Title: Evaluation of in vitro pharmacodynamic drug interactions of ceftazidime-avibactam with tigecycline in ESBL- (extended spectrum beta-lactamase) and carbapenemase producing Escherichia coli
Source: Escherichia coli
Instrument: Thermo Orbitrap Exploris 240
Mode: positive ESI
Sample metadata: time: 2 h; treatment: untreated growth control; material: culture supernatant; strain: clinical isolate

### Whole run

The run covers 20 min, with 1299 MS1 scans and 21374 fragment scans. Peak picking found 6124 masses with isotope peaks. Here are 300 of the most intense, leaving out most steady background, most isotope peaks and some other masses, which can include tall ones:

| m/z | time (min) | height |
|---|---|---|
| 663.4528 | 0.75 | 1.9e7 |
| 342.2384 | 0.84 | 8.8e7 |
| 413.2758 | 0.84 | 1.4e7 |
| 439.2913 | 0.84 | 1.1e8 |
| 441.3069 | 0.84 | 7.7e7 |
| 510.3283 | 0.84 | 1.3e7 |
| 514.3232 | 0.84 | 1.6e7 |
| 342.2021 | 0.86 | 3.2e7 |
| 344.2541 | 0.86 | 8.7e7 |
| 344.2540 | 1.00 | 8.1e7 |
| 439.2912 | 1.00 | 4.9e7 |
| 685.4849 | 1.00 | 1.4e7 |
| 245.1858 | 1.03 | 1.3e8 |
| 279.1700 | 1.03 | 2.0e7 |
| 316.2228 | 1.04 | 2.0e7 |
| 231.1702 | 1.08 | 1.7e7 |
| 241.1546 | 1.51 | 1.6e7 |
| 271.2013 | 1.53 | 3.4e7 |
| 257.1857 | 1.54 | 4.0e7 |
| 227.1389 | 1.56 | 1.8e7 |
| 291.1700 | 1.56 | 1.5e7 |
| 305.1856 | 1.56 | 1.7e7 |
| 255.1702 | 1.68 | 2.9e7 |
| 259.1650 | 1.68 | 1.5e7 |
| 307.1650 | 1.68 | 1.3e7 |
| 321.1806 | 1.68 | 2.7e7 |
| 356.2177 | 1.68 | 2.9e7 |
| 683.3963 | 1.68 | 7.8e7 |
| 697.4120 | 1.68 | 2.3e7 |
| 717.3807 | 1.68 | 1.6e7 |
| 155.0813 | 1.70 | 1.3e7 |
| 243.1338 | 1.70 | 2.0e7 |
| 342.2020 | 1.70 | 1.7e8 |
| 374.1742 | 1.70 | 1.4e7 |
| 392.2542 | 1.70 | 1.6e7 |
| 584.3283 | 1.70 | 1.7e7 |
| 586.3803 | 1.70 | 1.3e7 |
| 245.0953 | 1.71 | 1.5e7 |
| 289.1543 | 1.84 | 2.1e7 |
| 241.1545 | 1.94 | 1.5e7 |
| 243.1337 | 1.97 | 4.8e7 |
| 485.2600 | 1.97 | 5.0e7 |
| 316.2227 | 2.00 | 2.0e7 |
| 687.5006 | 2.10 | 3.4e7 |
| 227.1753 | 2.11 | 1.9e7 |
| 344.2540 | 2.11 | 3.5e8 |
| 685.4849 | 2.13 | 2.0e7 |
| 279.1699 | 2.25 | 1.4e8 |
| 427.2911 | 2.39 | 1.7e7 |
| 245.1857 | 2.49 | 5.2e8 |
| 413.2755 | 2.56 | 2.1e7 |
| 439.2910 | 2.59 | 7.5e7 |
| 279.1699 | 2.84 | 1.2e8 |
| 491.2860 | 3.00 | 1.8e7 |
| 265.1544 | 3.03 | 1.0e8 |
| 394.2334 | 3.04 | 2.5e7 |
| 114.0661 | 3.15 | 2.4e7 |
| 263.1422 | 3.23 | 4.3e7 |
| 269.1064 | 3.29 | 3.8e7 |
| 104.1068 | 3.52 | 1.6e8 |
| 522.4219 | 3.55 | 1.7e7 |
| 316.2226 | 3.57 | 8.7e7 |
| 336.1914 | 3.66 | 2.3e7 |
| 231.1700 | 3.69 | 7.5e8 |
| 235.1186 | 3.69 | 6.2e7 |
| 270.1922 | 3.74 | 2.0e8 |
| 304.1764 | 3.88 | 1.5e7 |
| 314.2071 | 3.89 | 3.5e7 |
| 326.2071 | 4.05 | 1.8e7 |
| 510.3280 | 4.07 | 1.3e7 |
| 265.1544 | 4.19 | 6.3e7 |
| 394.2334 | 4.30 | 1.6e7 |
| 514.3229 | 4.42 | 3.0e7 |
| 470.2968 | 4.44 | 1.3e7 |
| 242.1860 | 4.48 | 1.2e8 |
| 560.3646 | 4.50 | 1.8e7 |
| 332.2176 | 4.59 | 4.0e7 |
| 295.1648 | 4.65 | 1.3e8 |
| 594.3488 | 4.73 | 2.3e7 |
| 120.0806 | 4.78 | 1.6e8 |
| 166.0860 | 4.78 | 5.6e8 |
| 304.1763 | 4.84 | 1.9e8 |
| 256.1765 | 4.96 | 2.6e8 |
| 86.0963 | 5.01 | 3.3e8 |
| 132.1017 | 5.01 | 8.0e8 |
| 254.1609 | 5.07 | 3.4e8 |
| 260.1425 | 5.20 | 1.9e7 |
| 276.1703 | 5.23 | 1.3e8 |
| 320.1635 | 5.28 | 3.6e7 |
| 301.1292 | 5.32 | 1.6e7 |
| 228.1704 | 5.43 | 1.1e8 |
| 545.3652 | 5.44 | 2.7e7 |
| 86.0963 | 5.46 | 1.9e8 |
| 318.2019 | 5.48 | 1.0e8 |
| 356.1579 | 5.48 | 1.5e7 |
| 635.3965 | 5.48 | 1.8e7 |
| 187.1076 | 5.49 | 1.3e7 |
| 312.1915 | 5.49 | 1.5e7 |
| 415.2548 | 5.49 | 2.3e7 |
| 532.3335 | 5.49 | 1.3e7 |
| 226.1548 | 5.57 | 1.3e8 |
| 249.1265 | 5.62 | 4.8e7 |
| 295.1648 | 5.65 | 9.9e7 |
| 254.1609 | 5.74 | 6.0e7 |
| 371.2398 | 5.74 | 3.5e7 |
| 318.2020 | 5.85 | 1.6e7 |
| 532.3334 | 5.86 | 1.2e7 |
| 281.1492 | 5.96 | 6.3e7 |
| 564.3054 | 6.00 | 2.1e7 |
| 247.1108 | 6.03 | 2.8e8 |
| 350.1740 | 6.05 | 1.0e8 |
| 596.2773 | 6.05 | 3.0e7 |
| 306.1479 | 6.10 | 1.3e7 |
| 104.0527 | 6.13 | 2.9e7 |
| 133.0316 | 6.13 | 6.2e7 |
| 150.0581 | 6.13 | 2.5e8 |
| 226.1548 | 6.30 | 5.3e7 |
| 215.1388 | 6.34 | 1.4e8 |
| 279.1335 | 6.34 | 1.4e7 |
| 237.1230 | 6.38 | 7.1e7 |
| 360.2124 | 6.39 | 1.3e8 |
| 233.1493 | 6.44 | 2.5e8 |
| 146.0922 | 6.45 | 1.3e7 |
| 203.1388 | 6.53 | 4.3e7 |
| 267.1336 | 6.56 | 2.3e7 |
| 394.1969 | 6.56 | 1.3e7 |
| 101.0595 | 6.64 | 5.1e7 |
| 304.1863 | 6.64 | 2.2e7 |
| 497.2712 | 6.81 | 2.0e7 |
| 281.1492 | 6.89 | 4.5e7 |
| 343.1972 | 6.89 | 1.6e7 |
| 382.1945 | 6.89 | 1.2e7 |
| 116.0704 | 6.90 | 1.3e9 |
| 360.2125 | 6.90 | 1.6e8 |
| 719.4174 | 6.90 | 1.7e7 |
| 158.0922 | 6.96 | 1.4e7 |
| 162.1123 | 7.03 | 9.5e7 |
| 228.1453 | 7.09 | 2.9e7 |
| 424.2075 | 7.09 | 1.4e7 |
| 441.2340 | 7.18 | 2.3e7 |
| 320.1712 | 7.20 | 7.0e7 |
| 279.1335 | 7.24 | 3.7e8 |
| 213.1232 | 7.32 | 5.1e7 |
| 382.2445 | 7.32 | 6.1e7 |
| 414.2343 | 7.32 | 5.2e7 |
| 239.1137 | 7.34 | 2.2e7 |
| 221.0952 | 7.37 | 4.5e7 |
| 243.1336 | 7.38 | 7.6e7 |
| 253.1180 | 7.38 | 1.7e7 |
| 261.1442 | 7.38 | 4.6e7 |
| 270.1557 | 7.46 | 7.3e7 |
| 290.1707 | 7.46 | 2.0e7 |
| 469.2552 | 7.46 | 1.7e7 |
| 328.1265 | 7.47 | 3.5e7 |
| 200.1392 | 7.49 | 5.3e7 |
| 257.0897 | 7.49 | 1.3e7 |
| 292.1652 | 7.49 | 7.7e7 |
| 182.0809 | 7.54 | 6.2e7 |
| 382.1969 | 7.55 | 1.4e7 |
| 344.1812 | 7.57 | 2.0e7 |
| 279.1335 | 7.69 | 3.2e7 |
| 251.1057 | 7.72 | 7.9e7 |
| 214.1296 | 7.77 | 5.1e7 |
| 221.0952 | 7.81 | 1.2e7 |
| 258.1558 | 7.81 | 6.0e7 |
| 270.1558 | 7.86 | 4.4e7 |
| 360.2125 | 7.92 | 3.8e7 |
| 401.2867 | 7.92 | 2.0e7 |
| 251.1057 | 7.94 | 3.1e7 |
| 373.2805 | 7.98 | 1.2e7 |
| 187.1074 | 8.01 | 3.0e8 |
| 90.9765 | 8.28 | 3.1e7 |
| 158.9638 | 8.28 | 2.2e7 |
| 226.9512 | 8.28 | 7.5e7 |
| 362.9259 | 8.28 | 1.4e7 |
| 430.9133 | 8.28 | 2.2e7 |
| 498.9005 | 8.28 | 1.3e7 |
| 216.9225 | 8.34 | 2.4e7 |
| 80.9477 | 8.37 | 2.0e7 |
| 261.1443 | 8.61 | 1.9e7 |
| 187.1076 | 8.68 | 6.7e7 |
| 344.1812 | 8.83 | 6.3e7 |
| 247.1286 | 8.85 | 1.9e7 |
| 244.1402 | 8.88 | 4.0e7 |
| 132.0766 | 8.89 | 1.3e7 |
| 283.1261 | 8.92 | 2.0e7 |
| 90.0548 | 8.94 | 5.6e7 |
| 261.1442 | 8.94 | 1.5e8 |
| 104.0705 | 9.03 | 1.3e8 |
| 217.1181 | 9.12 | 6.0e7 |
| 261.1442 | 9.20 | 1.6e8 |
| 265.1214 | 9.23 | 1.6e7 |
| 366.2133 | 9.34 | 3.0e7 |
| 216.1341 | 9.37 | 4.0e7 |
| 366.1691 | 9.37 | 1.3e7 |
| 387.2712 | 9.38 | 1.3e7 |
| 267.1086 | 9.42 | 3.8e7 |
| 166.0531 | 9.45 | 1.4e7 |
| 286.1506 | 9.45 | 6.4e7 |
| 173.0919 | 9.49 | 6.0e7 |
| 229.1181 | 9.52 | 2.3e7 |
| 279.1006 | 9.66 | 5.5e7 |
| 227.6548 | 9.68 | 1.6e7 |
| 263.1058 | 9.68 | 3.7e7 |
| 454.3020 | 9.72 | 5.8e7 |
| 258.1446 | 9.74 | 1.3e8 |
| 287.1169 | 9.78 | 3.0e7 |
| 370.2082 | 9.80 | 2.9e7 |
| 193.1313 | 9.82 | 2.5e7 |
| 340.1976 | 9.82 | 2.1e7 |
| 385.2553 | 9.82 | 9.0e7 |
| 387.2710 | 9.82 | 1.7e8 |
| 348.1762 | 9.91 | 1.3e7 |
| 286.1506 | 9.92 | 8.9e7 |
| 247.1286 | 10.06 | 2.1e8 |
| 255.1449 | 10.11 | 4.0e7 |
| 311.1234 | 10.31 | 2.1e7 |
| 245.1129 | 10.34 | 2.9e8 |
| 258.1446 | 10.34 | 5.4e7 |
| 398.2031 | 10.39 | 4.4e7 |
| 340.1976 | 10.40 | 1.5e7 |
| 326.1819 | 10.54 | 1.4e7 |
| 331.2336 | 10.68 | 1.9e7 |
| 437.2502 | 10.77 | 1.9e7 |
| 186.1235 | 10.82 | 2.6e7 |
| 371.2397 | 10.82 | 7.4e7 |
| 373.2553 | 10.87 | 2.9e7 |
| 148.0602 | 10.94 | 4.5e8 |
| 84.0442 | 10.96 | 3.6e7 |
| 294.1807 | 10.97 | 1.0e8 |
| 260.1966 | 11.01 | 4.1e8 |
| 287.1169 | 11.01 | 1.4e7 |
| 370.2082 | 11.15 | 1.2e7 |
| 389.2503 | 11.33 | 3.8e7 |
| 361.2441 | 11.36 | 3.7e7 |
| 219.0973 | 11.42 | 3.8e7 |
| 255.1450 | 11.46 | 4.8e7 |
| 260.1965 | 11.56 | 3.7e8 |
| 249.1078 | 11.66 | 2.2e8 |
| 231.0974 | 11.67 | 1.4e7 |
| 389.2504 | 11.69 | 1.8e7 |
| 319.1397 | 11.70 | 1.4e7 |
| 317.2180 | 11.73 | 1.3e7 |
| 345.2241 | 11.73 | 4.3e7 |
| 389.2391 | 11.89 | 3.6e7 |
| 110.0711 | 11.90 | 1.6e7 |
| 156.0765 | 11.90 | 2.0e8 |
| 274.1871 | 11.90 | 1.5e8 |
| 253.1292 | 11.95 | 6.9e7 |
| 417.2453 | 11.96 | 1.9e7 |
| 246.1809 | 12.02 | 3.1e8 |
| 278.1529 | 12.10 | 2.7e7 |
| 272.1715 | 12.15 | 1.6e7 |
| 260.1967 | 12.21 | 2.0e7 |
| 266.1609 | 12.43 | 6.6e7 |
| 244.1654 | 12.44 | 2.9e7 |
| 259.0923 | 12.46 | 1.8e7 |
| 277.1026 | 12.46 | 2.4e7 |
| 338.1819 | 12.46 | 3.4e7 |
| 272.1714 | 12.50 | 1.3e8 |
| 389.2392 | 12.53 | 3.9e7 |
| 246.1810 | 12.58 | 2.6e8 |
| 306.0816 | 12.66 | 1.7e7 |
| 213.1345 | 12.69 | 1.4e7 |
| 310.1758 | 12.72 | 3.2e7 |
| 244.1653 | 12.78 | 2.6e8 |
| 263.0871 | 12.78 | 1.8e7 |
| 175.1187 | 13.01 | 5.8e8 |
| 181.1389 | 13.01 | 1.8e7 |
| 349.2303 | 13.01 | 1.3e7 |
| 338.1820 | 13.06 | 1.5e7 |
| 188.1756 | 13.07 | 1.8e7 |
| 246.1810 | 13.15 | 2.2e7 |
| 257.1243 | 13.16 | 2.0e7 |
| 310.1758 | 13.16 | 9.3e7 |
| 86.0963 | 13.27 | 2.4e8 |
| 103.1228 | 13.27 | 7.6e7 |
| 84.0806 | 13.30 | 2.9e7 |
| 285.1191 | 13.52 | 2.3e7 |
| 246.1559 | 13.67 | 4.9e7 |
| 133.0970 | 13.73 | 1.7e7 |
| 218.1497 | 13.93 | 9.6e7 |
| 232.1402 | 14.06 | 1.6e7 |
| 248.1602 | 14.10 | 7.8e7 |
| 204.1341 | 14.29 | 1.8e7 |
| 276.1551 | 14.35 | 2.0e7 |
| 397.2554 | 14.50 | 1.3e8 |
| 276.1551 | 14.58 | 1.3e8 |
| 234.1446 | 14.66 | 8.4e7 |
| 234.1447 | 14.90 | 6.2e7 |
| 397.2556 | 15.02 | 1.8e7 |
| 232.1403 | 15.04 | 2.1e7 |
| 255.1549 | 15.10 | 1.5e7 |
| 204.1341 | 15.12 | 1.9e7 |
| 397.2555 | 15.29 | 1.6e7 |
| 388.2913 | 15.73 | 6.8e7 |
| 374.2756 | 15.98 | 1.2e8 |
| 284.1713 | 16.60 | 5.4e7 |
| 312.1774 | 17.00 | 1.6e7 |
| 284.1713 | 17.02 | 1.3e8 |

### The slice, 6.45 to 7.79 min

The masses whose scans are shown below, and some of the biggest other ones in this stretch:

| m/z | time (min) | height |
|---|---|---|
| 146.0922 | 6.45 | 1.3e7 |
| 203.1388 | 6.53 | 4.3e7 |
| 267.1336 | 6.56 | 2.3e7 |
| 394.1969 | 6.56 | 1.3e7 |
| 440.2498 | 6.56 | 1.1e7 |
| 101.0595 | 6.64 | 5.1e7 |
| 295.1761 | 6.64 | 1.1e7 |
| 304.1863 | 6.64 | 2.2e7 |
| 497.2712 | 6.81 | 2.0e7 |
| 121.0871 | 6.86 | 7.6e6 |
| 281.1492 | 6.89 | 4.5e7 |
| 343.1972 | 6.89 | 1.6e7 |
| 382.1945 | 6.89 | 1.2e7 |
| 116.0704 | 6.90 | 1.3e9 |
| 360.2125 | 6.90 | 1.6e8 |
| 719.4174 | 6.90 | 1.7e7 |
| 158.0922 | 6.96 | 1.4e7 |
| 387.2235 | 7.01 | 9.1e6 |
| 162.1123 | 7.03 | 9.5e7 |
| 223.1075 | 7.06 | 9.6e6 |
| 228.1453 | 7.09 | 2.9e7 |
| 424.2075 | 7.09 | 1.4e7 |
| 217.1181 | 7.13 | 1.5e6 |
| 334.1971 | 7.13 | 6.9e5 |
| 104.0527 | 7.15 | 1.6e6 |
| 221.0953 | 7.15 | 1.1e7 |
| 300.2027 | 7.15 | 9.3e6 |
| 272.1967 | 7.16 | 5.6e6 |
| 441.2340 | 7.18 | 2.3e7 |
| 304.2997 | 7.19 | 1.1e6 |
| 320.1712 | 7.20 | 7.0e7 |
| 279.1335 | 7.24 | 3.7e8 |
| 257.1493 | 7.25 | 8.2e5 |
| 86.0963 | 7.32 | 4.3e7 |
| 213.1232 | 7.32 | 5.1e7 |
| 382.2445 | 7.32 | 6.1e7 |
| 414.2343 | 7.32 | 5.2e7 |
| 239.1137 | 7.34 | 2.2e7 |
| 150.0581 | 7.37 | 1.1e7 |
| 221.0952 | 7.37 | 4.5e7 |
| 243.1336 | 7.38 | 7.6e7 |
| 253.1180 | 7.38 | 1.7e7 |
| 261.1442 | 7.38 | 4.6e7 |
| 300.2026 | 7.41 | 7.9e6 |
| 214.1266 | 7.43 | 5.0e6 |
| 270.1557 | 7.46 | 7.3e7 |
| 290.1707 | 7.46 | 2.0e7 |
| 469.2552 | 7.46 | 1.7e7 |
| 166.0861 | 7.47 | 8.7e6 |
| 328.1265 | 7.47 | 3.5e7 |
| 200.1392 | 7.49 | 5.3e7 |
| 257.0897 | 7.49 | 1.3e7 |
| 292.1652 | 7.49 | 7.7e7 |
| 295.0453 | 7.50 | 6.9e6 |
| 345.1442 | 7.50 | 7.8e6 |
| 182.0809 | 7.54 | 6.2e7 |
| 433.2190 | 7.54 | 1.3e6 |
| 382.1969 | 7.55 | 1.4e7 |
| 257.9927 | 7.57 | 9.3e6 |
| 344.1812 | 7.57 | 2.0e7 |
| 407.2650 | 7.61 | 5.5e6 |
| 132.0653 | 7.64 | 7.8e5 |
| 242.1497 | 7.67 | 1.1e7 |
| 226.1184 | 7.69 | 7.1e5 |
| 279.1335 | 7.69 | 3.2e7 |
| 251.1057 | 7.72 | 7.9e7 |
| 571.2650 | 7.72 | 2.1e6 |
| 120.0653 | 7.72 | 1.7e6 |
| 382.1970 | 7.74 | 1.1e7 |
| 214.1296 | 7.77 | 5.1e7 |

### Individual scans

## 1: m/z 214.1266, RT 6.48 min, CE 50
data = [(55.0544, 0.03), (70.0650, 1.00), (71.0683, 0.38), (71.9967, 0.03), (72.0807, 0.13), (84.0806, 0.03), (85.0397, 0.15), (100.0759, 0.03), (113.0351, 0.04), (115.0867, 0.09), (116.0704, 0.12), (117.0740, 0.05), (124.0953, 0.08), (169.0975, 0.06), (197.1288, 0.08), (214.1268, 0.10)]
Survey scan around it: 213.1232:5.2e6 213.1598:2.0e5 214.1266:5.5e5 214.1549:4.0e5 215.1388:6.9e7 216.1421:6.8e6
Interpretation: Tentatively Pro-Pro, O=C(O)C1CCCN1C(=O)C1CCCN1 or a related isomer (C10H16N2O3, [M+H]+). Class: Carboxylic acids and derivatives. The selected precursor is its M+1 isotope peak.

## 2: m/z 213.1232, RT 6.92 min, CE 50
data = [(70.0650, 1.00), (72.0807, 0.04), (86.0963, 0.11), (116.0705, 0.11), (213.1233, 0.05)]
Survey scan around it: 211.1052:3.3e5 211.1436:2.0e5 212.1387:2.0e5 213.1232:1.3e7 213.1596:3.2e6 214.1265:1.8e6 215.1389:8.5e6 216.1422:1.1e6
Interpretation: Ion formula C10H17N2O3+; adduct and structure open. Class: Carboxylic acids and derivatives.
Peaks: 70.0650 = C4H8N+; 72.0807 = C4H10N+; 86.0963 = C5H12N+; 116.0705 = C5H10NO2+ (C5H7NO lost); 213.1233 = C10H17N2O3+ precursor

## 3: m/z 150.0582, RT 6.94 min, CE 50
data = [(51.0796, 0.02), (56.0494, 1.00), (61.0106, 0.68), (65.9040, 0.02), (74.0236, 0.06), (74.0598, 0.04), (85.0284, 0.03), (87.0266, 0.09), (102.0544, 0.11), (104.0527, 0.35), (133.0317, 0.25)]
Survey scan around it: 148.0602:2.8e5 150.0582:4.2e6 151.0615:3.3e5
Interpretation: Putatively Methionine (C5H11NO2S, [M+H]+): CSCCC(N)C(=O)O. Belongs to Carboxylic acids and derivatives.
Peaks: 56.0494 = C3H6N+ (C2H6O2S lost); 61.0106 = C2H5S+ (C3H7NO2 lost); 74.0236 = C2H4NO2+ (C3H8S lost); 74.0598 = C3H8NO+ (C2H4OS lost); 85.0284 = C4H5O2+; 87.0266 = C4H7S+ (CH5NO2 lost); 102.0544 = C4H8NO2+ (CH4S lost); 104.0527 = C4H10NS+ (CH2O2 lost); 133.0317 = C5H9O2S+ (NH3 lost)

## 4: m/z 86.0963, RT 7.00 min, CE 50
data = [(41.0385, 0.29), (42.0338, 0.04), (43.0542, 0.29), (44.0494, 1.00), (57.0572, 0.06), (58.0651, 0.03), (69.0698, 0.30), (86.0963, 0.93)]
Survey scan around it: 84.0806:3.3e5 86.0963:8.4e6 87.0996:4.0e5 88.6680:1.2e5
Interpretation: Elutes with scan 2, whose fragments include this mass, so it may be a piece formed before the scan. Going by this scan only: Ion formula C5H12N+; adduct and structure open. Possibly formed in the source.
Peaks: 41.0385 = C3H5+ (C2H7N lost); 42.0338 = C2H4N+ (C3H8 lost); 43.0542 = C3H7+ (C2H5N lost); 44.0494 = C2H6N+ (C3H6 lost); 69.0698 = C5H9+ (NH3 lost); 86.0963 = C5H12N+ precursor

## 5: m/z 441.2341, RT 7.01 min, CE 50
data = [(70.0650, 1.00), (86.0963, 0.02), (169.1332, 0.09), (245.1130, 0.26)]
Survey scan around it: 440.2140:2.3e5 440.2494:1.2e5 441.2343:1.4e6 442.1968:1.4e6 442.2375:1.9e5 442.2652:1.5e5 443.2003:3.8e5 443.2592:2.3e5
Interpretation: C20H33N4O7+; most likely C20H32N4O7 as [M+H]+. No structure assigned. Class: Polypeptides.
Ranked candidates for C20H32N4O7 [M+H]+: CC(C)C(NC(=O)C1CCCN1)C(=O)N1CCCC1C(=O)NC(CCC(=O)O)C(=O)O (in silico): 16%; CC(C)C(N)C(=O)N1CCCC1C(=O)N1CCCC1C(=O)NC(CCC(=O)O)C(=O)O (in silico): 3%; not listed: 81%
Peaks: 70.0650 = C4H8N+; 169.1332 = C9H17N2O+; 245.1130 = C10H17N2O5+

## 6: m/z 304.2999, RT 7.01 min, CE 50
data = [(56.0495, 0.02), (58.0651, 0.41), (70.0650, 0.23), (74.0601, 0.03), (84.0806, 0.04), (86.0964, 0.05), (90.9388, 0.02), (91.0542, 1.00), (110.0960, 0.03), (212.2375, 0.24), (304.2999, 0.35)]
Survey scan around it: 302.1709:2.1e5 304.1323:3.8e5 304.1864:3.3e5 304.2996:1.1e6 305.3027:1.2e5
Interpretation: [M]+ of C21H38N: Benzododecinium, CCCCCCCCCCCC[N+](C)(C)Cc1ccccc1, or an isomer much like it. Class: Benzene and substituted derivatives.
Peaks: 58.0651 = C3H8N+; 70.0650 = C4H8N+; 86.0964 = C5H12N+; 91.0542 = C7H7+; 212.2375 = C14H30N+ (C7H8 lost); 304.2999 = C21H38N+ precursor

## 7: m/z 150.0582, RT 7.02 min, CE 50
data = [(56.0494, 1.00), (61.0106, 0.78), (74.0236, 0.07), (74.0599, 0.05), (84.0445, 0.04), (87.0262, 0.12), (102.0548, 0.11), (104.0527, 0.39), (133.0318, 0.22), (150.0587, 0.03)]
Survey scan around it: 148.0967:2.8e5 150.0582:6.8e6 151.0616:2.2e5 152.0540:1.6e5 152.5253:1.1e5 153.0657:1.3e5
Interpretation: [M+H]+, C5H11NO2S, CSCCC(N)C(=O)O, Methionine [level 2]. Class: Organic acids and derivatives > Carboxylic acids and derivatives.
Peaks: 56.0494 = C3H6N+ (C2H6O2S lost); 61.0106 = C2H5S+ (C3H7NO2 lost); 74.0236 = C2H4NO2+ (C3H8S lost); 74.0599 = C3H8NO+ (C2H4OS lost); 84.0445 = C4H6NO+; 87.0262 = C4H7S+ (CH5NO2 lost); 102.0548 = C4H8NO2+ (CH4S lost); 104.0527 = C4H10NS+ (CH2O2 lost); 133.0318 = C5H9O2S+ (NH3 lost); 150.0587 = C5H12NO2S+ precursor

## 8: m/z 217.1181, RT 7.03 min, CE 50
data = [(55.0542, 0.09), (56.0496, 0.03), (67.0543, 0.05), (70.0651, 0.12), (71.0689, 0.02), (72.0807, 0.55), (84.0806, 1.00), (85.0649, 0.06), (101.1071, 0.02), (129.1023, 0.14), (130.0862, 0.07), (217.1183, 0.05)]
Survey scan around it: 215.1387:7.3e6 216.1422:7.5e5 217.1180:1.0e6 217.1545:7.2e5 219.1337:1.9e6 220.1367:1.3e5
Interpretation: C9H17N2O4+; most likely C9H16N2O4 as [M+H]+. No structure assigned. Class: Carboxylic acids and derivatives.
Ranked candidates for C9H16N2O4 [M+H]+: 2,5-Bis(acetylamino)pentanoic acid, CC(=O)NCCCC(NC(C)=O)C(=O)O: 5%; 6-acetamido-2-formamidohexanoic acid, CC(=O)NCCCCC(NC=O)C(=O)O: 4%; 6-amino-2-(2-oxopropanoylamino)hexanoic acid, CC(=O)C(=O)NC(CCCCN)C(=O)O (in silico): 3%; 2-acetamido-6-formamidohexanoic acid, CC(=O)NC(CCCCNC=O)C(=O)O (in silico): 3%; not listed: 85%
Peaks: 55.0542 = C4H7+; 67.0543 = C5H7+; 70.0651 = C4H8N+; 72.0807 = C4H10N+; 84.0806 = C5H10N+; 85.0649 = C5H9O+; 129.1023 = C6H13N2O+ (C3H4O3 lost); 130.0862 = C6H12NO2+ (C3H5NO2 lost); 217.1183 = C9H17N2O4+ precursor

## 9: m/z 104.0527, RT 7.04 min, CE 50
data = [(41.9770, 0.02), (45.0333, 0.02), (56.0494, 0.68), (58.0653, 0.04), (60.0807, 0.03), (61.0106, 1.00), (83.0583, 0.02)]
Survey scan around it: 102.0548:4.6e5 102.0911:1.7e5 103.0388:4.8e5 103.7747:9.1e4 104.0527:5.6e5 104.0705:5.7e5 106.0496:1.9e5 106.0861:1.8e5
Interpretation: C4H10NS+; most likely C4H9NS as [M+H]+. No structure assigned.
Ranked candidates for C4H9NS [M+H]+: CSCCC=N (in silico): 17%; 1-(methylsulfanylmethyl)aziridine, CSCN1CC1: 10%; N-(methylsulfanylmethyl)ethenamine, C=CNCSC: 5%; not listed: 68%
Peaks: 56.0494 = C3H6N+ (CH4S lost); 58.0653 = C3H8N+ (CH2S lost); 61.0106 = C2H5S+ (C2H5N lost)

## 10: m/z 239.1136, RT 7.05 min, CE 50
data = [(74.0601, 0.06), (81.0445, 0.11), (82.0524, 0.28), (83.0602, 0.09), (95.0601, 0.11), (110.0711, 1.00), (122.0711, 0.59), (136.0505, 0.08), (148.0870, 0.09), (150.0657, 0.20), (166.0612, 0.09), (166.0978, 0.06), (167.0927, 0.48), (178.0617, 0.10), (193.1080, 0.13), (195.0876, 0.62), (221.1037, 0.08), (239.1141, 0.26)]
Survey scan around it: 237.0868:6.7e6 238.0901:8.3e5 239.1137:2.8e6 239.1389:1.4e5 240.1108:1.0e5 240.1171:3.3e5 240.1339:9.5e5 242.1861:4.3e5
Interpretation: Ion formula C10H15N4O3+; adduct and structure open. Class: Carboxylic acids and derivatives. Possibly formed in the source.
Peaks: 74.0601 = C3H8NO+; 81.0445 = C4H5N2+; 83.0602 = C4H7N2+; 95.0601 = C5H7N2+; 110.0711 = C5H8N3+; 122.0711 = C6H8N3+; 136.0505 = C6H6N3O+; 148.0870 = C8H10N3+ (C2H5NO3 lost); 150.0657 = C7H8N3O+ (C3H7NO2 lost); 166.0612 = C7H8N3O2+ (C3H7NO lost); 166.0978 = C8H12N3O+ (C2H3NO2 lost); 167.0927 = C7H11N4O+ (C3H4O2 lost); 178.0617 = C8H8N3O2+ (C2H7NO lost); 193.1080 = C9H13N4O+ (CH2O2 lost); 195.0876 = C8H11N4O2+ (C2H4O lost); 221.1037 = C10H13N4O2+ (H2O lost); 239.1141 = C10H15N4O3+ precursor

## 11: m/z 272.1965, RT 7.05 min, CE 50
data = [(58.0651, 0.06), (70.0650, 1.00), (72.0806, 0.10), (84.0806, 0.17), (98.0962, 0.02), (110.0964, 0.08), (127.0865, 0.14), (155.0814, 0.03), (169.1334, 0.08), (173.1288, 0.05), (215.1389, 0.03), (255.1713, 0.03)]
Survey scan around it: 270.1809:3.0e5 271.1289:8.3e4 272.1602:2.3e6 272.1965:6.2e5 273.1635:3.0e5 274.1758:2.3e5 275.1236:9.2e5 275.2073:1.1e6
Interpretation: C13H26N3O3+; most likely C13H25N3O3 as [M+H]+. No structure assigned. Class: Carboxylic acids and derivatives.
Peaks: 58.0651 = C3H8N+; 70.0650 = C4H8N+; 72.0806 = C4H10N+; 84.0806 = C5H10N+; 110.0964 = C7H12N+; 127.0865 = C6H11N2O+; 169.1334 = C9H17N2O+; 173.1288 = C8H17N2O2+ (C5H9NO lost)

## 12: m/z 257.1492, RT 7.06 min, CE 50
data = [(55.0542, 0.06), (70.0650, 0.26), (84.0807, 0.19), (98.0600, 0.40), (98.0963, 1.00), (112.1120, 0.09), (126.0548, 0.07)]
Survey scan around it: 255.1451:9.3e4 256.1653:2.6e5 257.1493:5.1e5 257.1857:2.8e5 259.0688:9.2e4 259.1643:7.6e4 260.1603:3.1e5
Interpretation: C12H21N2O4+; most likely C12H20N2O4 as [M+H]+. No structure assigned. Class: Carboxylic acids and derivatives.
Ranked candidates for C12H20N2O4 [M+H]+: CCC(C)C(NC(=O)CN1CCCC1=O)C(=O)O: 10%; CC(C)CC(NC(=O)C1CCCN1C=O)C(=O)O (in silico): 6%; CCC(C)C(NC(=O)C1CCCN1C=O)C(=O)O (in silico): 5%; CC(C)CC(NC(=O)CN1CCCC1=O)C(=O)O: 3%; not listed: 76%
Peaks: 55.0542 = C4H7+; 70.0650 = C4H8N+; 84.0807 = C5H10N+; 98.0600 = C5H8NO+; 98.0963 = C6H12N+; 112.1120 = C7H14N+; 126.0548 = C6H8NO2+

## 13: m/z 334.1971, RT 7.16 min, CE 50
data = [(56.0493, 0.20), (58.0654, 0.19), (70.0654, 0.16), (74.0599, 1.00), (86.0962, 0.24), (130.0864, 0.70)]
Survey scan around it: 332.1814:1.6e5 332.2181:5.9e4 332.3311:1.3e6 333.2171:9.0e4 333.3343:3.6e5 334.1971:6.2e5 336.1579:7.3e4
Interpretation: C14H28N3O6+; most likely C14H27N3O6 as [M+H]+. No structure assigned.
Ranked candidates for C14H27N3O6 [M+H]+: Thr-Ile-Thr, CCC(C)C(NC(=O)C(N)C(C)O)C(=O)NC(C(=O)O)C(C)O: 5%; Thr-Thr-Leu, CC(C)CC(NC(=O)C(NC(=O)C(N)C(C)O)C(C)O)C(=O)O: 4%; Thr-Thr-Ile, CCC(C)C(NC(=O)C(NC(=O)C(N)C(C)O)C(C)O)C(=O)O: 4%; Ile-Thr-Thr, CCC(C)C(N)C(=O)NC(C(=O)NC(C(=O)O)C(C)O)C(C)O: 4%; not listed: 83%
Peaks: 56.0493 = C3H6N+; 58.0654 = C3H8N+; 70.0654 = C4H8N+; 74.0599 = C3H8NO+; 86.0962 = C5H12N+; 130.0864 = C6H12NO2+

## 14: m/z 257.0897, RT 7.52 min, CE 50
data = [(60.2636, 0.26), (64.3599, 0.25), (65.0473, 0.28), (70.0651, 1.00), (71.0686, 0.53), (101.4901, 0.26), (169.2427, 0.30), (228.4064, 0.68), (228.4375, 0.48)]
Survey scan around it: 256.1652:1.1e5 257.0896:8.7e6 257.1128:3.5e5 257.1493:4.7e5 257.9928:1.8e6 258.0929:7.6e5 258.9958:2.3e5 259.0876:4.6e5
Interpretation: Ion formula probably C9H18KN2O4+. Another ion of the same compound would help confirm this. Some main peaks are unassigned, so the spectrum may be mixed.

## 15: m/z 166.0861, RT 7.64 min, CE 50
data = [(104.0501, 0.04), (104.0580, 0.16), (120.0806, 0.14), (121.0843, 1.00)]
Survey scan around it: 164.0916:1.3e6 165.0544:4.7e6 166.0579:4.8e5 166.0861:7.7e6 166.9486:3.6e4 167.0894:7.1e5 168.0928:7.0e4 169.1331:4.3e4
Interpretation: Ion formula C9H12NO2+; adduct and structure open. Some main peaks are unassigned, so the spectrum may be mixed.

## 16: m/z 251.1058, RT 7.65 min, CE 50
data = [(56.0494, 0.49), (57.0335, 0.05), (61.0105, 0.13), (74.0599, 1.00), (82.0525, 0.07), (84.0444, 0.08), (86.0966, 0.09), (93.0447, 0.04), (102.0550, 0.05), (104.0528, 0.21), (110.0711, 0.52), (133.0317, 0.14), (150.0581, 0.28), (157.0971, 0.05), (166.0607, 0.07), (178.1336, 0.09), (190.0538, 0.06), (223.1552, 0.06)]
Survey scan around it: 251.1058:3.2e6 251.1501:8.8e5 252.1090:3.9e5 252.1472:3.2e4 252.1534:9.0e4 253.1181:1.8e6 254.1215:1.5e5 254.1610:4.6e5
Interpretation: [M+H]+ of C9H18N2O4S; probably Thr-Met, CSCCC(NC(=O)C(N)C(C)O)C(=O)O or a near isomer. Class: Carboxylic acids and derivatives.
Peaks: 56.0494 = C3H6N+; 57.0335 = C3H5O+; 61.0105 = C2H5S+; 74.0599 = C3H8NO+; 84.0444 = C4H6NO+; 86.0966 = C5H12N+; 102.0550 = C4H8NO2+; 104.0528 = C4H10NS+; 133.0317 = C5H9O2S+; 150.0581 = C5H12NO2S+; 157.0971 = C7H13N2O2+ (C2H6O2S lost); 190.0538 = C7H12NO3S+ (C2H7NO lost)

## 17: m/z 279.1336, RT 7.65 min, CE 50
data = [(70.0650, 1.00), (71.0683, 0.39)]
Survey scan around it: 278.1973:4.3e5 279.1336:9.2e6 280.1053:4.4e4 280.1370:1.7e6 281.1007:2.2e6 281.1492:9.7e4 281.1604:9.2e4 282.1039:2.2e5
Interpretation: C14H19N2O4+; most likely C14H18N2O4 as [M+H]+. No structure assigned. Class: Carboxylic acids and derivatives. A better scan would help confirm this.
Ranked candidates for C14H18N2O4 [M+H]+: prolyltyrosine, O=C(O)C(Cc1ccc(O)cc1)NC(=O)C1CCCN1: 41%; not listed: 59%
Peaks: 70.0650 = C4H8N+

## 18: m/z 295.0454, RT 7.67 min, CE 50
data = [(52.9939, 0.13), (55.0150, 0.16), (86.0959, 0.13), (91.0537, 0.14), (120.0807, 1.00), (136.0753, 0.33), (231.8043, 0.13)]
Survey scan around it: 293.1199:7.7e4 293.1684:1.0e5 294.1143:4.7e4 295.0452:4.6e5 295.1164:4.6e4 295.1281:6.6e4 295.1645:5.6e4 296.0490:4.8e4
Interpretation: Low-mass fragments fit 91.0537 C7H7+.

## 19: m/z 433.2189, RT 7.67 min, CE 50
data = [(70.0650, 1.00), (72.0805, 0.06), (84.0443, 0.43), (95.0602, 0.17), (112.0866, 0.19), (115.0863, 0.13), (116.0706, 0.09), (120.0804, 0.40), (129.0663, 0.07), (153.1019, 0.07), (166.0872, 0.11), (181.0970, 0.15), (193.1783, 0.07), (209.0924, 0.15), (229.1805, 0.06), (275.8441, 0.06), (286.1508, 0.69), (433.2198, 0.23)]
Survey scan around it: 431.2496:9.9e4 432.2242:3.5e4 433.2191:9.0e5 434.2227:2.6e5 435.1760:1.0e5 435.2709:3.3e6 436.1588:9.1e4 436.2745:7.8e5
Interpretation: C20H29N6O5+; most likely C20H28N6O5 as [M+H]+. No structure assigned. Class: Polypeptides.
Ranked candidates for C20H28N6O5 [M+H]+: N=C(N)NCCCC(NC(=O)C1CCC(=O)N1)C(=O)NC(Cc1ccccc1)C(=O)O (in silico): 13%; not listed: 87%
Peaks: 70.0650 = C4H8N+; 72.0805 = C4H10N+; 84.0443 = C4H6NO+; 95.0602 = C5H7N2+; 112.0866 = C5H10N3+; 115.0863 = C5H11N2O+; 116.0706 = C5H10NO2+; 120.0804 = C8H10N+; 129.0663 = C5H9N2O2+; 153.1019 = C8H13N2O+; 181.0970 = C9H13N2O2+; 209.0924 = C10H13N2O3+; 229.1805 = C13H25O3+; 286.1508 = C11H20N5O4+; 433.2198 = C20H29N6O5+ precursor

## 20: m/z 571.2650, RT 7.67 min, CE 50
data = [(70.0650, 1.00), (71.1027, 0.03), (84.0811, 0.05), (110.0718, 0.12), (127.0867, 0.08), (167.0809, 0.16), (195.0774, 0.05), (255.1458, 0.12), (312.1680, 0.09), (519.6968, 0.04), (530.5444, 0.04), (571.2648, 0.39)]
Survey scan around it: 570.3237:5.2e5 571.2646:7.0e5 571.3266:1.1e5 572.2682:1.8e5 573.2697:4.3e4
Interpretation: Low-mass fragments fit 167.0809 C8H11N2O2+, 127.0867 C6H11N2O+, 84.0811 C5H10N+, 70.0650 C4H8N+. Candidate ion formulas, none certain: C22H45N4O9P2+ 0.40.

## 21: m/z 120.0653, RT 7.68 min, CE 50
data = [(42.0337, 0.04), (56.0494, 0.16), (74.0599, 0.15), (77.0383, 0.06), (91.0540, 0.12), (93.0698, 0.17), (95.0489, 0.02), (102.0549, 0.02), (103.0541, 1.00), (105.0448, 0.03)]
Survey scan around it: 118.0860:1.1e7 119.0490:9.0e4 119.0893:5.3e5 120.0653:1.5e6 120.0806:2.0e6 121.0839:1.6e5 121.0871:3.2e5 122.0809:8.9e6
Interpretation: Ion formula C4H10NO3+; adduct and structure open. The spectrum may be mixed.

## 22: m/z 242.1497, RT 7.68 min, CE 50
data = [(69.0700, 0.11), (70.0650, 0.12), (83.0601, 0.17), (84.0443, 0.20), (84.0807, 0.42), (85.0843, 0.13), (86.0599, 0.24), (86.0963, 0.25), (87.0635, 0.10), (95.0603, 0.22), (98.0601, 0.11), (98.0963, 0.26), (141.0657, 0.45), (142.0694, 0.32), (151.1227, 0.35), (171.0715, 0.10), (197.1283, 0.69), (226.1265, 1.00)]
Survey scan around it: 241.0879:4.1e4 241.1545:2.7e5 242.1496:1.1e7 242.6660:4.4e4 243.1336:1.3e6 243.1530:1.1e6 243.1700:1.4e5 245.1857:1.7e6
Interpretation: C11H20N3O3+; most likely C11H19N3O3 as [M+H]+. No structure assigned. Class: Carboxylic acids and derivatives. A better scan would help confirm this.
Ranked candidates for C11H19N3O3 [M+H]+: NCCCCC1NC(=O)C2CC(O)CN2C1=O (in silico): 11%; not listed: 89%
Peaks: 69.0700 = C5H9+; 70.0650 = C4H8N+; 83.0601 = C4H7N2+; 84.0443 = C4H6NO+; 84.0807 = C5H10N+; 86.0599 = C4H8NO+; 86.0963 = C5H12N+; 95.0603 = C5H7N2+; 98.0601 = C5H8NO+; 98.0963 = C6H12N+; 141.0657 = C6H9N2O2+; 151.1227 = C9H15N2+ (C2H5NO3 lost); 197.1283 = C10H17N2O2+ (CH3NO lost)

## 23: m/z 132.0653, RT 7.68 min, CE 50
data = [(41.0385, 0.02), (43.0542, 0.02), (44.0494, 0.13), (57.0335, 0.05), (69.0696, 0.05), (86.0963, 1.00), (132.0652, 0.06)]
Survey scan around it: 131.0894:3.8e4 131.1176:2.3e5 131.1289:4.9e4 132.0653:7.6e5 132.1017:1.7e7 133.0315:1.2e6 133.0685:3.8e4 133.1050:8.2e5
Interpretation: Ion formula C5H10NO3+; adduct and structure open. Some main peaks are unassigned, so the spectrum may be mixed. The spectrum may be mixed.

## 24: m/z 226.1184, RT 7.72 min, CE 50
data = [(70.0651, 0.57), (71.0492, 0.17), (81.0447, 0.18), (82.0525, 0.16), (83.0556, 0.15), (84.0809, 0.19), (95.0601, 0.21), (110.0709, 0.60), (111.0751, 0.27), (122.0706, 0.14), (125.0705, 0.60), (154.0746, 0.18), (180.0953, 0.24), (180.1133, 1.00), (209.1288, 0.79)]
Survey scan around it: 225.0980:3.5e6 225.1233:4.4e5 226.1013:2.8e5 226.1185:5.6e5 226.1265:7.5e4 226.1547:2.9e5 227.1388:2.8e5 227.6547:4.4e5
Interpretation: Ion formula probably C10H16N3O3+. The spectrum may be mixed.
Peaks: 70.0651 = C4H8N+; 71.0492 = C4H7O+; 81.0447 = C4H5N2+; 84.0809 = C5H10N+; 95.0601 = C5H7N2+; 110.0709 = C5H8N3+; 122.0706 = C6H8N3+; 125.0705 = C6H9N2O+; 180.1133 = C9H14N3O+ (CH2O2 lost)

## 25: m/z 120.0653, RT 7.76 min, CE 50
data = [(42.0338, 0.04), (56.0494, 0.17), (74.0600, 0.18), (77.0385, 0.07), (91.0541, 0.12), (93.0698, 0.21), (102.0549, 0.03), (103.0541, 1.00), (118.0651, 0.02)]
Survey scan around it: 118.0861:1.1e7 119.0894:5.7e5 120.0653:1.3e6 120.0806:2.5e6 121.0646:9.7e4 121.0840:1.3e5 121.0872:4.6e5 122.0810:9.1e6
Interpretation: Ion formula C4H10NO3+; adduct and structure open. The spectrum may be mixed.

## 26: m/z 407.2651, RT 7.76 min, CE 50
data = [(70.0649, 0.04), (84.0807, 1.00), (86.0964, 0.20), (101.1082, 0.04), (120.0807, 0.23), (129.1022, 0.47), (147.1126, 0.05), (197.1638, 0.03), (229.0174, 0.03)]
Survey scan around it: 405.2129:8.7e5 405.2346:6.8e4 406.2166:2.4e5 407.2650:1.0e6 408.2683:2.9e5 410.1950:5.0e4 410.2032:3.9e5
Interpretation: Tentatively Lys-Phe-Leu, CC(C)CC(NC(=O)C(Cc1ccccc1)NC(=O)C(N)CCCCN)C(=O)O or a related isomer (C21H34N4O4, [M+H]+). Class: Polypeptides.
Ranked candidates for C21H34N4O4 [M+H]+: Lys-Phe-Leu, CC(C)CC(NC(=O)C(Cc1ccccc1)NC(=O)C(N)CCCCN)C(=O)O: 8%; Lys-Phe-Ile, CCC(C)C(NC(=O)C(Cc1ccccc1)NC(=O)C(N)CCCCN)C(=O)O: 5%; not listed: 87%
Peaks: 84.0807 = C5H10N+; 86.0964 = C5H12N+; 120.0807 = C8H10N+; 129.1022 = C6H13N2O+; 147.1126 = C6H15N2O2+

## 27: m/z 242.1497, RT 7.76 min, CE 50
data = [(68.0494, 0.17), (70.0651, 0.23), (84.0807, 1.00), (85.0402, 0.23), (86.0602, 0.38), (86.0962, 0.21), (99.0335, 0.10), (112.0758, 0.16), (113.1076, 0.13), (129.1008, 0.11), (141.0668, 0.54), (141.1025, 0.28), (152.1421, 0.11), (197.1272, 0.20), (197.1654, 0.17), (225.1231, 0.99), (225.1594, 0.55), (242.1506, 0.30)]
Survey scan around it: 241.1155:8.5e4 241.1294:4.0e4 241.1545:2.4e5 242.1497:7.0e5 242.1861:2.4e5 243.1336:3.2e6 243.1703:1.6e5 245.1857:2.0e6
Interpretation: Ion formula probably C11H20N3O3+. Possibly formed in the source.
Peaks: 68.0494 = C4H6N+; 70.0651 = C4H8N+; 84.0807 = C5H10N+; 85.0402 = C3H5N2O+; 86.0602 = C4H8NO+; 86.0962 = C5H12N+; 112.0758 = C6H10NO+; 113.1076 = C6H13N2+; 141.1025 = C7H13N2O+; 225.1231 = C11H17N2O3+ (NH3 lost); 242.1506 = C11H20N3O3+ precursor

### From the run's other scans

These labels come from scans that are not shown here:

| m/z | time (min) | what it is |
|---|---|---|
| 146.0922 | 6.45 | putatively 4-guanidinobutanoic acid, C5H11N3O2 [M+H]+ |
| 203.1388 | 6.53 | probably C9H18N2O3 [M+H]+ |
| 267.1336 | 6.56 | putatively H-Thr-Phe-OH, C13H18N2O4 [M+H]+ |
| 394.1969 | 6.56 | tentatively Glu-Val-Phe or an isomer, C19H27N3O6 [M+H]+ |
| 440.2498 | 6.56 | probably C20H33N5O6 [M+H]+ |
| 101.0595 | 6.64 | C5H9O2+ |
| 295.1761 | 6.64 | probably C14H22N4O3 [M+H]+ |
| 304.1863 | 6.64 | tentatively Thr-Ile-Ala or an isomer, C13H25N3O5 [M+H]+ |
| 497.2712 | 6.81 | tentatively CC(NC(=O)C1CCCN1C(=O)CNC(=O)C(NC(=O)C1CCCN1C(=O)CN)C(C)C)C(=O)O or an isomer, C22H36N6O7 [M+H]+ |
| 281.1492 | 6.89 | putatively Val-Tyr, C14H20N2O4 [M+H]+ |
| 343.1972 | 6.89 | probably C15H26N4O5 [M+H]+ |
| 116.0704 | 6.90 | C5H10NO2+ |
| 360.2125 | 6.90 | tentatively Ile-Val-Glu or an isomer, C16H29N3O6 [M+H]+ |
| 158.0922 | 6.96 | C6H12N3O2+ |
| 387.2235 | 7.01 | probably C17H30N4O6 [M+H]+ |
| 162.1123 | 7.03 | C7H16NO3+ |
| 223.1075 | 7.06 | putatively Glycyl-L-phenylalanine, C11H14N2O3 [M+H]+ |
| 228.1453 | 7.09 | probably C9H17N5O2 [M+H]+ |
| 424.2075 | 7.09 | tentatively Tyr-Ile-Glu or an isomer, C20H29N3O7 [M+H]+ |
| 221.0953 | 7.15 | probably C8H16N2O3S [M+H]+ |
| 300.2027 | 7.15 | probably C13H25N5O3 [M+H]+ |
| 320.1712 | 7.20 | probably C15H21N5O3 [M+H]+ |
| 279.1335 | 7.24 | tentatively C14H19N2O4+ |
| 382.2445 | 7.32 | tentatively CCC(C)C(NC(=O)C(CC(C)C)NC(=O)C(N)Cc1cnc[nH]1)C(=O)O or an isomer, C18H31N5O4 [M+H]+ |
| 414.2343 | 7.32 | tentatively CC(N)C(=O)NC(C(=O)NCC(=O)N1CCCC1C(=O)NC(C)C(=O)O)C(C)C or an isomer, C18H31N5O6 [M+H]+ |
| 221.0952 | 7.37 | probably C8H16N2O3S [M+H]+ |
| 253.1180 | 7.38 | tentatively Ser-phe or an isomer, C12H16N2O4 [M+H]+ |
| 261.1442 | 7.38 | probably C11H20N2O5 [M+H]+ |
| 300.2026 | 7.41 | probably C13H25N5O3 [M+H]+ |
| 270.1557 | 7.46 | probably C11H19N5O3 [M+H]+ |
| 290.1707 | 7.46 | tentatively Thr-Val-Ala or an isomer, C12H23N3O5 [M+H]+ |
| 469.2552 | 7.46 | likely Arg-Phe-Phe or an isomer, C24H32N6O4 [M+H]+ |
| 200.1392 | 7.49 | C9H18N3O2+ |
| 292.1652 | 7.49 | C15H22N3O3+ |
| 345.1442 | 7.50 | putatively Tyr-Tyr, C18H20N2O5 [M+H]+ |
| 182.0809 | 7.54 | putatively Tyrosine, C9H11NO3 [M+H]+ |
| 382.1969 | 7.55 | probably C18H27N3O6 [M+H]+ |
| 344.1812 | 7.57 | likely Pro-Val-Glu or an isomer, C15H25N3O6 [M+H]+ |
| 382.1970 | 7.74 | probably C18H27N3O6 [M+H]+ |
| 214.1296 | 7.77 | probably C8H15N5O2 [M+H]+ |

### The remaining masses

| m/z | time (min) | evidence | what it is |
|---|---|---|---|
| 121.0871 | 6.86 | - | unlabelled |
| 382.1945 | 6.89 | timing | probably [M+Na]+ of the molecule that gives 360.2125 (tentatively Ile-Val-Glu or an isomer) |
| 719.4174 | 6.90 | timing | probably [2M+H]+ of the molecule that gives 360.2125 (tentatively Ile-Val-Glu or an isomer) |
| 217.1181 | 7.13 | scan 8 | probably C9H16N2O4 [M+H]+ |
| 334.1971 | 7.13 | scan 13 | probably C14H27N3O6 [M+H]+ |
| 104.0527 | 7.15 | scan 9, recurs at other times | probably C4H9NS [M+H]+ (perhaps background, or a peak's tail) |
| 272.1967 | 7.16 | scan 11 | probably C13H25N3O3 [M+H]+ |
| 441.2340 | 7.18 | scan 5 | probably C20H32N4O7 [M+H]+ |
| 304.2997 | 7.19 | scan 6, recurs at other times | Benzododecinium or an isomer, C21H38N [M]+, usually a lab contaminant (perhaps background, or a peak's tail) |
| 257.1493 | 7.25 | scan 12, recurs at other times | probably C12H20N2O4 [M+H]+ (perhaps background, or a peak's tail) |
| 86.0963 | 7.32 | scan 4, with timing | C5H12N+, probably an in-source fragment of the molecule that gives 213.1232 (C10H17N2O3+) |
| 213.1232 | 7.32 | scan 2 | C10H17N2O3+ |
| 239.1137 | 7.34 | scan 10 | C10H15N4O3+ |
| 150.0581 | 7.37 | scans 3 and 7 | putatively Methionine, C5H11NO2S [M+H]+ |
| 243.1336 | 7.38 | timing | probably [M+H-H2O]+ of the molecule that gives 261.1442 (C11H20N2O5) |
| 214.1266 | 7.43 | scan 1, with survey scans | probably an isotope peak of 213.1232 |
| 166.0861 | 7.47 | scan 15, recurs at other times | probably C9H12NO2+ (the spectrum may be mixed) (perhaps background, or a peak's tail) |
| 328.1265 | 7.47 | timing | probably [M+K]+ of the molecule that gives 290.1707 (tentatively Thr-Val-Ala or an isomer) |
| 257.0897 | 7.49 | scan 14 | tentatively C9H18KN2O4+ (the spectrum may be mixed) |
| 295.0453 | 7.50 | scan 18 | unlabelled |
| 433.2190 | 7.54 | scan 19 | probably C20H28N6O5 [M+H]+ |
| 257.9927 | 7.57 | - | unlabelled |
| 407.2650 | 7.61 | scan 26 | tentatively Lys-Phe-Leu or an isomer, C21H34N4O4 [M+H]+ |
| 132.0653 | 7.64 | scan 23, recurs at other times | probably C5H10NO3+ (the spectrum may be mixed) (perhaps background, or a peak's tail) |
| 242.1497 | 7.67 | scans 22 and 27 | probably C11H19N3O3 [M+H]+ |
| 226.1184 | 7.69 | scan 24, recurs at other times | tentatively C10H16N3O3+ (the spectrum may be mixed) (perhaps background, or a peak's tail) |
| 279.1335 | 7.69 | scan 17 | probably C14H18N2O4 [M+H]+ |
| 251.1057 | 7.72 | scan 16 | likely Thr-Met or an isomer, C9H18N2O4S [M+H]+ |
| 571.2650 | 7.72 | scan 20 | unlabelled |
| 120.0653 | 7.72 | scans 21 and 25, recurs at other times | probably C4H10NO3+ (the spectrum may be mixed) (perhaps background, or a peak's tail) |

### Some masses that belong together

- At 6.90 min, 3 masses probably come from one molecule, tentatively Ile-Val-Glu or an isomer (C16H29N3O6): 360.2125 [M+H]+, 382.1945 [M+Na]+ and 719.4174 [2M+H]+.
- At 7.38 min, 2 masses probably come from one molecule, C11H20N2O5: 261.1442 [M+H]+ and 243.1336 [M+H-H2O]+.
- At 7.46 min, 2 masses probably come from one molecule, tentatively Thr-Val-Ala or an isomer (C12H23N3O5): 290.1707 [M+H]+ and 328.1265 [M+K]+.